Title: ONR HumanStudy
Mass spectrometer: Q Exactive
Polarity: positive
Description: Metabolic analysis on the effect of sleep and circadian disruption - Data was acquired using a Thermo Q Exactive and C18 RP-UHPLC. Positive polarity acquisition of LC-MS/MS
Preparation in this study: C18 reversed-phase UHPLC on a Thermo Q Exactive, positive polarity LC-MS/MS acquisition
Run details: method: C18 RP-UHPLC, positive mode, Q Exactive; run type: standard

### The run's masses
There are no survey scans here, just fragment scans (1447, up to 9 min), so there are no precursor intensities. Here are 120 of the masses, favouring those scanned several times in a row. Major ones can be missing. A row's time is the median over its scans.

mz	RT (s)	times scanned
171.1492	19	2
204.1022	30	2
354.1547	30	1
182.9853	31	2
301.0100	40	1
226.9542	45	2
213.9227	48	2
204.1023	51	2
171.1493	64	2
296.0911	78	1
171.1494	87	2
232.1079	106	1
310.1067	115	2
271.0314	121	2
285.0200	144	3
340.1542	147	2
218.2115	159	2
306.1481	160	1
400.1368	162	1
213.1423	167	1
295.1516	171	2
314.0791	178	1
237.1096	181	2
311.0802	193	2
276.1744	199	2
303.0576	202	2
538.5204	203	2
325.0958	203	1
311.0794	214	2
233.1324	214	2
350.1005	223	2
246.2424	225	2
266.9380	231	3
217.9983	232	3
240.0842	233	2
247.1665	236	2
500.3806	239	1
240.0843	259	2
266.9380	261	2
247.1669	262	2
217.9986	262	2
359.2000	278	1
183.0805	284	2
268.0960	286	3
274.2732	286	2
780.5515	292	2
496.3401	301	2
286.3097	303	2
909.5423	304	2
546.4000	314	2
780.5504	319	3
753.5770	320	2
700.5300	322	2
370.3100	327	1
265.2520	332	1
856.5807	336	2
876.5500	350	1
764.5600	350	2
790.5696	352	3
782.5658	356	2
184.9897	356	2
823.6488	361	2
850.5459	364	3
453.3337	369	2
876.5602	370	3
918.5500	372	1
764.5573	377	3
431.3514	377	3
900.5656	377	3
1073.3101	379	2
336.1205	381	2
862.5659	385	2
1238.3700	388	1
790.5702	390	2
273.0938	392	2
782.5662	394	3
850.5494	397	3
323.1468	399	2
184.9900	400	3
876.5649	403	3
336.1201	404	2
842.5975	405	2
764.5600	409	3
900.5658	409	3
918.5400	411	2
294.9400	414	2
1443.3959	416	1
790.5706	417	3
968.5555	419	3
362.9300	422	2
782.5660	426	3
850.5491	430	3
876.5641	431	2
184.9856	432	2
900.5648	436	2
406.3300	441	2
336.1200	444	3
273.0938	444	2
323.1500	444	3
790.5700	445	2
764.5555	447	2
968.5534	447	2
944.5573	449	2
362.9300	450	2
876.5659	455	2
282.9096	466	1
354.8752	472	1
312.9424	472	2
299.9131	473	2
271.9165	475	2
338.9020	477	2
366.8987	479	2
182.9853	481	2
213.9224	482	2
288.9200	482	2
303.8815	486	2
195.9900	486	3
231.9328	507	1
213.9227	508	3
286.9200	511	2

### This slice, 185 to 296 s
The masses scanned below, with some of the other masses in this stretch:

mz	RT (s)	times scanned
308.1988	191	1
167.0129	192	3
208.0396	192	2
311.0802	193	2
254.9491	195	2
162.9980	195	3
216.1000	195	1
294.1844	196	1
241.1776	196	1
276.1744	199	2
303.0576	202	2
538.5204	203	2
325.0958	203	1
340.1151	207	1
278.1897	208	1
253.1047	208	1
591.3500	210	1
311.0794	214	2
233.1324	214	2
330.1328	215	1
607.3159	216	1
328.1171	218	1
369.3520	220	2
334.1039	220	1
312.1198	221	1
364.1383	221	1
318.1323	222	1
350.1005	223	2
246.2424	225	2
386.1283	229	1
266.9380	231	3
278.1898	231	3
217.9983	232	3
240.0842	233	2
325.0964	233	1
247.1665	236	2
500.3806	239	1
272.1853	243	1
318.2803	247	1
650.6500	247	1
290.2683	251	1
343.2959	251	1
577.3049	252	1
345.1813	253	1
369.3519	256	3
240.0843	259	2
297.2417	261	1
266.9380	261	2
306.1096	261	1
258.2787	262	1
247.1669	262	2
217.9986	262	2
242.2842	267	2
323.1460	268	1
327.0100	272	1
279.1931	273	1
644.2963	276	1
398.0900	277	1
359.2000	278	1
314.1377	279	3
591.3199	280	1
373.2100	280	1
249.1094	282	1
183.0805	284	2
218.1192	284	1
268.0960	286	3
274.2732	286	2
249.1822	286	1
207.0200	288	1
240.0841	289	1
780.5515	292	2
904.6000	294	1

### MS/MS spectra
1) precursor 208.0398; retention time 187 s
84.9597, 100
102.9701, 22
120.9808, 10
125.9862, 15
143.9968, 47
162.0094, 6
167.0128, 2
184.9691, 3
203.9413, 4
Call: Likely calcium adduct ion: CaC7H10N3O2+. (p = 0.80)

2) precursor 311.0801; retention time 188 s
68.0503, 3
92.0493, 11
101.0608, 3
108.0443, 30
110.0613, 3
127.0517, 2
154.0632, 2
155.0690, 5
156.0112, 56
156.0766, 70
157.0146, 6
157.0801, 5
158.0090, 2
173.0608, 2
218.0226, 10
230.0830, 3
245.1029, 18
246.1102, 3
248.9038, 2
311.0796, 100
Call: [M+H]+ of Sulfadimethoxine (C12H14N4O4S); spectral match. c1(NS(=O)(=O)c2ccc(N)cc2)cc(OC)nc(OC)n1 Could also be Sulfadoxine (COc1ncnc(NS(=O)(=O)c2ccc(N)cc2)c1OC). Belongs to Benzenoids > Benzene and substituted derivatives.
Fragment ions:
  311.0796 precursor
  245.1029 C12H13N4O2+ loss of H2O2S
  218.0226 C6H8N3O4S+ loss of C6H7N
  156.0766 C6H10N3O2+
  156.0112 C6H6NO2S+
  108.0443 C6H6NO+
  92.0493 C6H6N+

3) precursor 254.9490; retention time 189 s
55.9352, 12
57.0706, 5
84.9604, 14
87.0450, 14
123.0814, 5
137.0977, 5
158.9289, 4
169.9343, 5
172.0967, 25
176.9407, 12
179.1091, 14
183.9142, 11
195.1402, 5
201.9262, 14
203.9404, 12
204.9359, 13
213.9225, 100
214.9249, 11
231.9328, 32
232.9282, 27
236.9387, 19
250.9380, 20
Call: Likely inorganic or metal-containing ion. (p = 0.80)

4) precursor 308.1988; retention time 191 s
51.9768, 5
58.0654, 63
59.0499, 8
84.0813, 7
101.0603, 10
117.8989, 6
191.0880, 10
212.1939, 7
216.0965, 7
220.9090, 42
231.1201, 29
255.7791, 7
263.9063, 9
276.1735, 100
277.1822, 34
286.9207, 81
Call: Precursor loses CH4O to 276.1735.

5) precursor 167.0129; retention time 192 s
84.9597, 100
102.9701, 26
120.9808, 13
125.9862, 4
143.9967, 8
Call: Likely inorganic or metal-containing ion. (p = 0.80)

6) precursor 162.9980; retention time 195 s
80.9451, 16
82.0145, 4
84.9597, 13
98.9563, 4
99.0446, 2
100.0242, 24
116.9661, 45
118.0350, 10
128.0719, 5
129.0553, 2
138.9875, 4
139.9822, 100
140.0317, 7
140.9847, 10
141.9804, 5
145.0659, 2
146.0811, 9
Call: Likely inorganic or metal-containing ion. A better scan would help confirm this. (p = 0.78)

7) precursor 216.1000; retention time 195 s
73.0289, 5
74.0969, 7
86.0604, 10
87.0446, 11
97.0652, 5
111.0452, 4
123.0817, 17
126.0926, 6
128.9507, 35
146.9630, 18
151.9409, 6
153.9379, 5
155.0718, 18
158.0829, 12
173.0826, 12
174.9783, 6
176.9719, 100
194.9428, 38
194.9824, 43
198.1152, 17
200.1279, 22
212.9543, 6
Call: Composition C11H15NNaO2+; not identified further. This ion alone may not settle the call. Much of the strong signal is not assigned to this ion.

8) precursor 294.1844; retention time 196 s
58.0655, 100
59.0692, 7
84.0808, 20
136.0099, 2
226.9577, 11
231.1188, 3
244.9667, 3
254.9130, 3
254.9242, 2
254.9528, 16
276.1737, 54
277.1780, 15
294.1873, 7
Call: Tentative composition C20H24NO+. A better scan would help confirm this. (p = 0.88).
Fragment ions:
  294.1873 precursor
  276.1737 C20H22N+ loss of H2O
  84.0808 C5H10N+
  58.0655 C3H8N+

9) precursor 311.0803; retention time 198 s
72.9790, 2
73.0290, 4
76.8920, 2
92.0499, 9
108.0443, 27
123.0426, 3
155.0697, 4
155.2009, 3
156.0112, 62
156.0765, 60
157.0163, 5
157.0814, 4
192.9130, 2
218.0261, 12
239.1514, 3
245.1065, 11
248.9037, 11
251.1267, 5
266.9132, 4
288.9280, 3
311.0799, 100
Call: Sulfadimethoxine, C12H14N4O4S, [M+H]+, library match (level 2). SMILES COc1cc(NS(=O)(=O)c2ccc(N)cc2)nc(OC)n1 Alternative with the same formula: Sulfadoxine (COc1ncnc(NS(=O)(=O)c2ccc(N)cc2)c1OC). Belongs to Benzenoids > Benzene and substituted derivatives.
Fragment ions:
  311.0799 precursor
  218.0261 C11H8NO2S+ loss of CH7N3O2
  156.0765 C6H10N3O2+
  156.0112 C6H6NO2S+
  155.0697 C8H11O3+
  108.0443 C6H6NO+
  92.0499 C6H6N+

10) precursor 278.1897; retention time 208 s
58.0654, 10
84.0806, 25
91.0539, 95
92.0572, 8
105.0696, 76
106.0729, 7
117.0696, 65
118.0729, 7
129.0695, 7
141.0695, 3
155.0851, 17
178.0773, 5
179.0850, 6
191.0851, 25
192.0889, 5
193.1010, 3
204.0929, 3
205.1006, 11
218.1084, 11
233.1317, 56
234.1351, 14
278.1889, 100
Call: Neutral formula C20H23N ([M+H]+); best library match Amitriptyline, SMILES CN(C)CCC=C1c2ccccc2CCc2ccccc21. Belongs to Benzenoids > Dibenzocycloheptenes.
Fragment ions:
  278.1889 precursor
  233.1317 C18H17+ loss of C2H7N
  218.1084 C17H14+•
  205.1006 C16H13+ loss of C4H11N
  193.1010 C15H13+ loss of C5H11N
  191.0851 C15H11+ loss of C5H13N
  179.0850 C14H11+ loss of C6H13N
  155.0851 C12H11+
  141.0695 C11H9+
  129.0695 C10H9+
  117.0696 C9H9+
  105.0696 C8H9+
  91.0539 C7H7+ benzyl/tropylium
  84.0806 C5H10N+
  58.0654 C3H8N+ dimethyliminium

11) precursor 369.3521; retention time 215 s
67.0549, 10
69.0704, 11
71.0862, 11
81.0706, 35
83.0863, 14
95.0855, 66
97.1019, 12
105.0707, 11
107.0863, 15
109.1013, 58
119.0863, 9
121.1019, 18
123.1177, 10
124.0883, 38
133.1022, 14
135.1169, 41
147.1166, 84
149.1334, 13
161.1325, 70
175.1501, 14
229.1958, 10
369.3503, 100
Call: Composition C27H45+; not identified further. (p = 1.00). Likely class: Steroids and steroid derivatives.
Fragment ions:
  369.3503 precursor
  229.1958 C17H25+
  161.1325 C12H17+
  149.1334 C11H17+
  147.1166 C11H15+
  135.1169 C10H15+
  133.1022 C10H13+
  123.1177 C9H15+
  121.1019 C9H13+
  119.0863 C9H11+
  109.1013 C8H13+
  107.0863 C8H11+
  105.0707 C8H9+
  97.1019 C7H13+
  95.0855 C7H11+
  83.0863 C6H11+
  81.0706 C6H9+
  71.0862 C5H11+
  69.0704 C5H9+
  67.0549 C5H7+

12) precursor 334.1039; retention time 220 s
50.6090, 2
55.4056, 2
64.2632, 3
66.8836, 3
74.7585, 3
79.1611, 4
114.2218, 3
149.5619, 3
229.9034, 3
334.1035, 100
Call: Composition C18H17NNaO4+; not identified further. This ion alone may not settle the call.

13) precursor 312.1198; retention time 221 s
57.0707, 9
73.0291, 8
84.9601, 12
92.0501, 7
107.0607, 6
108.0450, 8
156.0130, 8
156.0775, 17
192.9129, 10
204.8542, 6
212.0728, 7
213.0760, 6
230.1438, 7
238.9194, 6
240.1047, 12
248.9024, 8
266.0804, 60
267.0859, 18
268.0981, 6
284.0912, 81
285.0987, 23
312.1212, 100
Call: Unassigned.

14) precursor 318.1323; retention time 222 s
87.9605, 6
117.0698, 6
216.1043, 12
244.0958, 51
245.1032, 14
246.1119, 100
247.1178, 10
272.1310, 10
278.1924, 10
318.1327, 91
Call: C17H20NO5+; most likely C17H19NO5 as [M+H]+. No structure assigned. (p = 0.93).
Fragment ions:
  318.1327 precursor
  246.1119 C14H16NO3+ loss of C3H4O2
  245.1032 C14H15NO3+•
  244.0958 C14H14NO3+ loss of C3H6O2
  117.0698 C9H9+

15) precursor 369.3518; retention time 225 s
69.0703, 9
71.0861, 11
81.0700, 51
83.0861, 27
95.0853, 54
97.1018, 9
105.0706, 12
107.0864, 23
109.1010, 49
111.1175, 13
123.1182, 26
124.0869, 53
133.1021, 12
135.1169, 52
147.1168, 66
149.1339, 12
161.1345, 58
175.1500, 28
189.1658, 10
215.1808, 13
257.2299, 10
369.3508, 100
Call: Composition C27H45+; not identified further. (p = 1.00). Likely class: Steroids and steroid derivatives.
Fragment ions:
  369.3508 precursor
  215.1808 C16H23+
  147.1168 C11H15+
  135.1169 C10H15+
  133.1021 C10H13+
  111.1175 C8H15+
  109.1010 C8H13+
  107.0864 C8H11+
  105.0706 C8H9+
  97.1018 C7H13+
  95.0853 C7H11+
  83.0861 C6H11+
  81.0700 C6H9+
  71.0861 C5H11+
  69.0703 C5H9+
Possible structures (probability):
  18% Cholestan-3-One, CC(C)CCCC(C)C1CCC2C3CCC4CC(=O)CCC4(C)C3CCC12C as [M+H-H2O]+
  7% 5-beta-cholestan-3-beta,6-beta-diol, CC(C)CCCC(C)C1CCC2C3CC(O)C4CC(O)CCC4(C)C3CCC12C as [M+H-2H2O]+
  6% 5beta-cholestane-3alpha,7alpha-diol, CC(C)CCCC(C)C1CCC2C3C(O)CC4CC(O)CCC4(C)C3CCC12C as [M+H-2H2O]+
  6% 5alpha-Hydroxycholesterol, CC(C)CCCC(C)C1CCC2C3CCC4(O)CC(O)CCC4(C)C3CCC12C as [M+H-2H2O]+
  5% CC(C)CCCC(C)C1CCC2C3CCC4CC(O)CC(O)C4(C)C3CCC12C as [M+H-2H2O]+
  58% none of these

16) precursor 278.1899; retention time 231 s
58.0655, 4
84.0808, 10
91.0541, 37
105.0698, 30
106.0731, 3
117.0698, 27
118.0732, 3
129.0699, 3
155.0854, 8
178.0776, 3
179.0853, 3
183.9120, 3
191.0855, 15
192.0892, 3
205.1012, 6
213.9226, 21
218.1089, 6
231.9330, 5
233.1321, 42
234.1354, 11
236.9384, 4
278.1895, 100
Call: Composition C20H24N+; not identified further. (p = 1.00). Likely class: Dibenzocycloheptenes.
Fragment ions:
  278.1895 precursor
  233.1321 C18H17+ loss of C2H7N
  218.1089 C17H14+•
  205.1012 C16H13+ loss of C4H11N
  191.0855 C15H11+ loss of C5H13N
  179.0853 C14H11+ loss of C6H13N
  155.0854 C12H11+
  129.0699 C10H9+
  117.0698 C9H9+
  105.0698 C8H9+
  91.0541 C7H7+
  84.0808 C5H10N+
  58.0655 C3H8N+

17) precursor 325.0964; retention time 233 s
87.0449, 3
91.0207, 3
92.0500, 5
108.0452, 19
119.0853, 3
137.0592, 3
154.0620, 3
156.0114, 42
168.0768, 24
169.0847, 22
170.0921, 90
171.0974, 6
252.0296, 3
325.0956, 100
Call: Level 3: related to the [M+H]+ ion of Sulfisomidine, Cc1cc(NS(=O)(=O)c2ccc(N)cc2)nc(C)n1, with +CH2O2 (+46.0055 Da). 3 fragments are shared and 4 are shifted. Formula C13H16N4O4S, [M+H]+. The link is tentative.
Fragment ions:
  325.0956 precursor
  170.0921 C7H12N3O2+
  169.0847 C7H11N3O2+•
  168.0768 C7H10N3O2+
  156.0114 C6H6NO2S+
  108.0452 C6H6NO+
  92.0500 C6H6N+

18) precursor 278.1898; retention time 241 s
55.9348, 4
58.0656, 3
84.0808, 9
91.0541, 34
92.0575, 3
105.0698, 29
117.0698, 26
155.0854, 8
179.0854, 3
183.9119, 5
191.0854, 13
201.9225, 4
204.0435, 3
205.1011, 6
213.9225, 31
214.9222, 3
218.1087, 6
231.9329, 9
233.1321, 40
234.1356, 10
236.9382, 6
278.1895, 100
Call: Composition C20H24N+; not identified further. (p = 1.00). Likely class: Dibenzocycloheptenes.
Fragment ions:
  278.1895 precursor
  233.1321 C18H17+ loss of C2H7N
  218.1087 C17H14+•
  205.1011 C16H13+ loss of C4H11N
  191.0854 C15H11+ loss of C5H13N
  179.0854 C14H11+ loss of C6H13N
  155.0854 C12H11+
  117.0698 C9H9+
  105.0698 C8H9+
  91.0541 C7H7+
  84.0808 C5H10N+
  58.0656 C3H8N+

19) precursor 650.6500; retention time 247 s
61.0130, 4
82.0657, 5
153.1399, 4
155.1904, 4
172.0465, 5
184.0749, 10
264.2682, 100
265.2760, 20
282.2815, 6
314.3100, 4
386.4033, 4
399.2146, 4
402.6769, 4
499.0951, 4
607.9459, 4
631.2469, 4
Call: C42H84NO3+; most likely C42H83NO3 as [M+H]+. No structure assigned. (p = 0.95). Likely class: Sphingolipids.
Fragment ions:
  264.2682 C18H34N+
  82.0657 C5H8N+

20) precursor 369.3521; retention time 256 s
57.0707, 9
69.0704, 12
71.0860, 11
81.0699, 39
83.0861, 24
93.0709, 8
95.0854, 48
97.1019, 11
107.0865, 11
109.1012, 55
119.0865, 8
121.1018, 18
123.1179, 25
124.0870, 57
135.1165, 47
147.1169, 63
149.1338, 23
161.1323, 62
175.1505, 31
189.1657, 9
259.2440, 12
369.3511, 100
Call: Composition C27H45+; not identified further. (p = 1.00). Likely class: Steroids and steroid derivatives.
Fragment ions:
  369.3511 precursor
  161.1323 C12H17+
  147.1169 C11H15+
  135.1165 C10H15+
  123.1179 C9H15+
  121.1018 C9H13+
  119.0865 C9H11+
  109.1012 C8H13+
  107.0865 C8H11+
  97.1019 C7H13+
  95.0854 C7H11+
  93.0709 C7H9+
  83.0861 C6H11+
  81.0699 C6H9+
  71.0860 C5H11+
  69.0704 C5H9+
  57.0707 C4H9+
Possible structures (probability):
  18% Cholestan-3-One, CC(C)CCCC(C)C1CCC2C3CCC4CC(=O)CCC4(C)C3CCC12C as [M+H-H2O]+
  7% 5-beta-cholestan-3-beta,6-beta-diol, CC(C)CCCC(C)C1CCC2C3CC(O)C4CC(O)CCC4(C)C3CCC12C as [M+H-2H2O]+
  6% 5beta-cholestane-3alpha,7alpha-diol, CC(C)CCCC(C)C1CCC2C3C(O)CC4CC(O)CCC4(C)C3CCC12C as [M+H-2H2O]+
  6% 5alpha-Hydroxycholesterol, CC(C)CCCC(C)C1CCC2C3CCC4(O)CC(O)CCC4(C)C3CCC12C as [M+H-2H2O]+
  5% CC(C)CCCC(C)C1CCC2C3CCC4CC(O)CC(O)C4(C)C3CCC12C as [M+H-2H2O]+
  58% none of these

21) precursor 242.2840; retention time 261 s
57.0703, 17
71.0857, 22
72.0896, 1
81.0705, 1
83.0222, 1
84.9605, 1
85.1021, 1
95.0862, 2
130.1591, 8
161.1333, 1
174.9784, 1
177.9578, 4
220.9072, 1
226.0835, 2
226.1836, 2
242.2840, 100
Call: Composition C16H36N+; not identified further. (p = 1.00). Likely class: Organonitrogen compounds.
Fragment ions:
  242.2840 precursor
  130.1591 C8H20N+
  85.1021 C6H13+
  71.0857 C5H11+
  57.0703 C4H9+

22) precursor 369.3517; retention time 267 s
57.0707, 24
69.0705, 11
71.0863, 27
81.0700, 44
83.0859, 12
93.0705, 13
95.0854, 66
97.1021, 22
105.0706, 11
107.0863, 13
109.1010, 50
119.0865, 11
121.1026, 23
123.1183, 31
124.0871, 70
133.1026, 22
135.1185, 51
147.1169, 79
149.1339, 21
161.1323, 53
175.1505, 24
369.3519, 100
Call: Composition C27H45+; not identified further. (p = 1.00). Likely class: Steroids and steroid derivatives.
Fragment ions:
  369.3519 precursor
  161.1323 C12H17+
  147.1169 C11H15+
  119.0865 C9H11+
  109.1010 C8H13+
  107.0863 C8H11+
  105.0706 C8H9+
  97.1021 C7H13+
  95.0854 C7H11+
  93.0705 C7H9+
  83.0859 C6H11+
  81.0700 C6H9+
  71.0863 C5H11+
  69.0705 C5H9+
  57.0707 C4H9+
Possible structures (probability):
  18% Cholestan-3-One, CC(C)CCCC(C)C1CCC2C3CCC4CC(=O)CCC4(C)C3CCC12C as [M+H-H2O]+
  7% 5-beta-cholestan-3-beta,6-beta-diol, CC(C)CCCC(C)C1CCC2C3CC(O)C4CC(O)CCC4(C)C3CCC12C as [M+H-2H2O]+
  6% 5beta-cholestane-3alpha,7alpha-diol, CC(C)CCCC(C)C1CCC2C3C(O)CC4CC(O)CCC4(C)C3CCC12C as [M+H-2H2O]+
  6% 5alpha-Hydroxycholesterol, CC(C)CCCC(C)C1CCC2C3CCC4(O)CC(O)CCC4(C)C3CCC12C as [M+H-2H2O]+
  5% CC(C)CCCC(C)C1CCC2C3CCC4CC(O)CC(O)C4(C)C3CCC12C as [M+H-2H2O]+
  58% none of these

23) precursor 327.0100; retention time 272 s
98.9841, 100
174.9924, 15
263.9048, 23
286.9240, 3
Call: Composition C9H19Cl3O4P+; not identified further. (p = 0.98). Likely class: Organic phosphoric acids and derivatives.
Possible structures for C9H18Cl3O4P [M+H]+ (probability):
  28% Tris(1-chloro-2-propyl)phosphate, CC(CCl)OP(=O)(OC(C)CCl)OC(C)CCl
  5% bis(1-chloropropan-2-yl) 2-chloropropyl phosphate, CC(Cl)COP(=O)(OC(C)CCl)OC(C)CCl
  4% Tris(2-chloropropyl) phosphate, CC(Cl)COP(=O)(OCC(C)Cl)OCC(C)Cl
  63% none of these

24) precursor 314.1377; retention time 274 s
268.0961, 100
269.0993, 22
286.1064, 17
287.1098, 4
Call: Coumarin 314, CCOC(=O)c1cc2cc3c4c(c2oc1=O)CCCN4CCC3 or a close isomer (C18H19NO4, [M+H]+). (p = 0.93). Likely class: Coumarins and derivatives.
Fragment ions:
  286.1064 C16H16NO4+ loss of C2H4
  268.0961 C16H14NO3+ loss of C2H6O
Possible structures for C18H19NO4 [M+H]+ (probability):
  49% Coumarin 314, CCOC(=O)c1cc2cc3c4c(c2oc1=O)CCCN4CCC3
  51% none of these

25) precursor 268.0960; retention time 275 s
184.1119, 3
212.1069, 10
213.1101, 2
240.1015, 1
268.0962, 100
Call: Composition C16H14NO3+; not identified further. (p = 0.99). Likely class: Coumarins and derivatives. Possibly formed in the source.
Fragment ions:
  268.0962 precursor
  240.1015 C15H14NO2+ loss of CO
  212.1069 C14H14NO+ loss of C2O2
  184.1119 C13H14N+ loss of C3O3

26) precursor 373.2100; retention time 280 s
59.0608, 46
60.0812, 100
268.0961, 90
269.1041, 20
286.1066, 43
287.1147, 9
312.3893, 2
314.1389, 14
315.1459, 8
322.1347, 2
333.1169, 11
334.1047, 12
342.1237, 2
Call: Unknown.

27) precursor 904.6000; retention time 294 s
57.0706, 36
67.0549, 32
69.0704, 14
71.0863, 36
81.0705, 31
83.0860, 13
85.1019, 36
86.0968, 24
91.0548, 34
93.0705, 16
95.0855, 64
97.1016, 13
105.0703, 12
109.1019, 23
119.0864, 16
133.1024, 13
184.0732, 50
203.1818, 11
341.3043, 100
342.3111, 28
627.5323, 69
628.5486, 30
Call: No confident match or formula.

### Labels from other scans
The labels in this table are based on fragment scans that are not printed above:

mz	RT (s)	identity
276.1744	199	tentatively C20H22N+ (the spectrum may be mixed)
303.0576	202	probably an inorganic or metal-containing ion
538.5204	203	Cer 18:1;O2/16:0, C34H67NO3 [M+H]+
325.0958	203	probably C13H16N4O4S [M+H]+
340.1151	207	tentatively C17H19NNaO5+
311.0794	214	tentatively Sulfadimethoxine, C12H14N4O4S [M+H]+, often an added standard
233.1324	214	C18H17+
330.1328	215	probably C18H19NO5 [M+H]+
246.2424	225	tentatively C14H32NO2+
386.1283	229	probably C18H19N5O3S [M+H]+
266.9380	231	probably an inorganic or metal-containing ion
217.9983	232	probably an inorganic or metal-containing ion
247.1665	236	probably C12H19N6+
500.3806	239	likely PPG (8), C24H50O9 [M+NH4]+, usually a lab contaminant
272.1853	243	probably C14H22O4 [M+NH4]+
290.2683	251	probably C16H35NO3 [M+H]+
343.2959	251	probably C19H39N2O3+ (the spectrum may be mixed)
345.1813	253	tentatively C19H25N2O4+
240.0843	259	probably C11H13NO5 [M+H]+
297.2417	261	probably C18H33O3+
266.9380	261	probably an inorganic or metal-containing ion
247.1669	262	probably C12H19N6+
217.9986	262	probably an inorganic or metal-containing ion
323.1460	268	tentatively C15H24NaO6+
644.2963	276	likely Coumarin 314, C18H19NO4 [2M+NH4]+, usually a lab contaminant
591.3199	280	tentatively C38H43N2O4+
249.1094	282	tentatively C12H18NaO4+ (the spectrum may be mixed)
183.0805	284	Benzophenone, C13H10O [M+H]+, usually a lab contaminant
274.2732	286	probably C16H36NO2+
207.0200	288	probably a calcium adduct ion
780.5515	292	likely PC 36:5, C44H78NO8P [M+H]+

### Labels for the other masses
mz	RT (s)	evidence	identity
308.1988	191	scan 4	unknown
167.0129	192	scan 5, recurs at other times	probably an inorganic or metal-containing ion (perhaps background, or a peak's tail)
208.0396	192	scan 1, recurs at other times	probably a calcium adduct ion (perhaps background, or a peak's tail)
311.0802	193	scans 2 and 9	putatively Sulfadimethoxine or an isomer, C12H14N4O4S [M+H]+, often an added standard
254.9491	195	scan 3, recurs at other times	probably an inorganic or metal-containing ion (perhaps background, or a peak's tail)
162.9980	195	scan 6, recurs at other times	probably an inorganic or metal-containing ion (perhaps background, or a peak's tail)
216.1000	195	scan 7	probably C11H15NNaO2+ (the spectrum may be mixed)
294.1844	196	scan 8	tentatively C20H24NO+
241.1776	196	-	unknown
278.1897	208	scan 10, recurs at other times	putatively Amitriptyline, C20H23N [M+H]+ (perhaps background, or a peak's tail)
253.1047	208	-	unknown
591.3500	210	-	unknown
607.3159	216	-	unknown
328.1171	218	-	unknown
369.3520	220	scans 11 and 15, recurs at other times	C27H45+ (perhaps background, or a peak's tail)
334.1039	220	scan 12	probably C18H17NNaO4+
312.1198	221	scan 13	unknown
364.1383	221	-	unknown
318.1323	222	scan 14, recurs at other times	probably C17H19NO5 [M+H]+ (perhaps background, or a peak's tail)
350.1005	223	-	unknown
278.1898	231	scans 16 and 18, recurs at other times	C20H24N+ (perhaps background, or a peak's tail)
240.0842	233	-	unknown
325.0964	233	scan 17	probably C13H16N4O4S [M+H]+
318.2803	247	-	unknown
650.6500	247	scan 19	probably C42H83NO3 [M+H]+
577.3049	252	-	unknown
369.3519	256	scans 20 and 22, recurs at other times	C27H45+ (perhaps background, or a peak's tail)
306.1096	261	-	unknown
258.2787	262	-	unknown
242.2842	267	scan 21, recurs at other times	C16H36N+ (perhaps background, or a peak's tail)
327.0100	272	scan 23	C9H19Cl3O4P+
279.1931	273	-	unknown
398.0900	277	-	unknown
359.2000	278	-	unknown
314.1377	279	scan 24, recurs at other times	Coumarin 314 or an isomer, C18H19NO4 [M+H]+, usually a lab contaminant (perhaps background, or a peak's tail)
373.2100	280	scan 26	unknown
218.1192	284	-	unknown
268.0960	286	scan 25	C16H14NO3+
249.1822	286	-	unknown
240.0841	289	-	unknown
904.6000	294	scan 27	unknown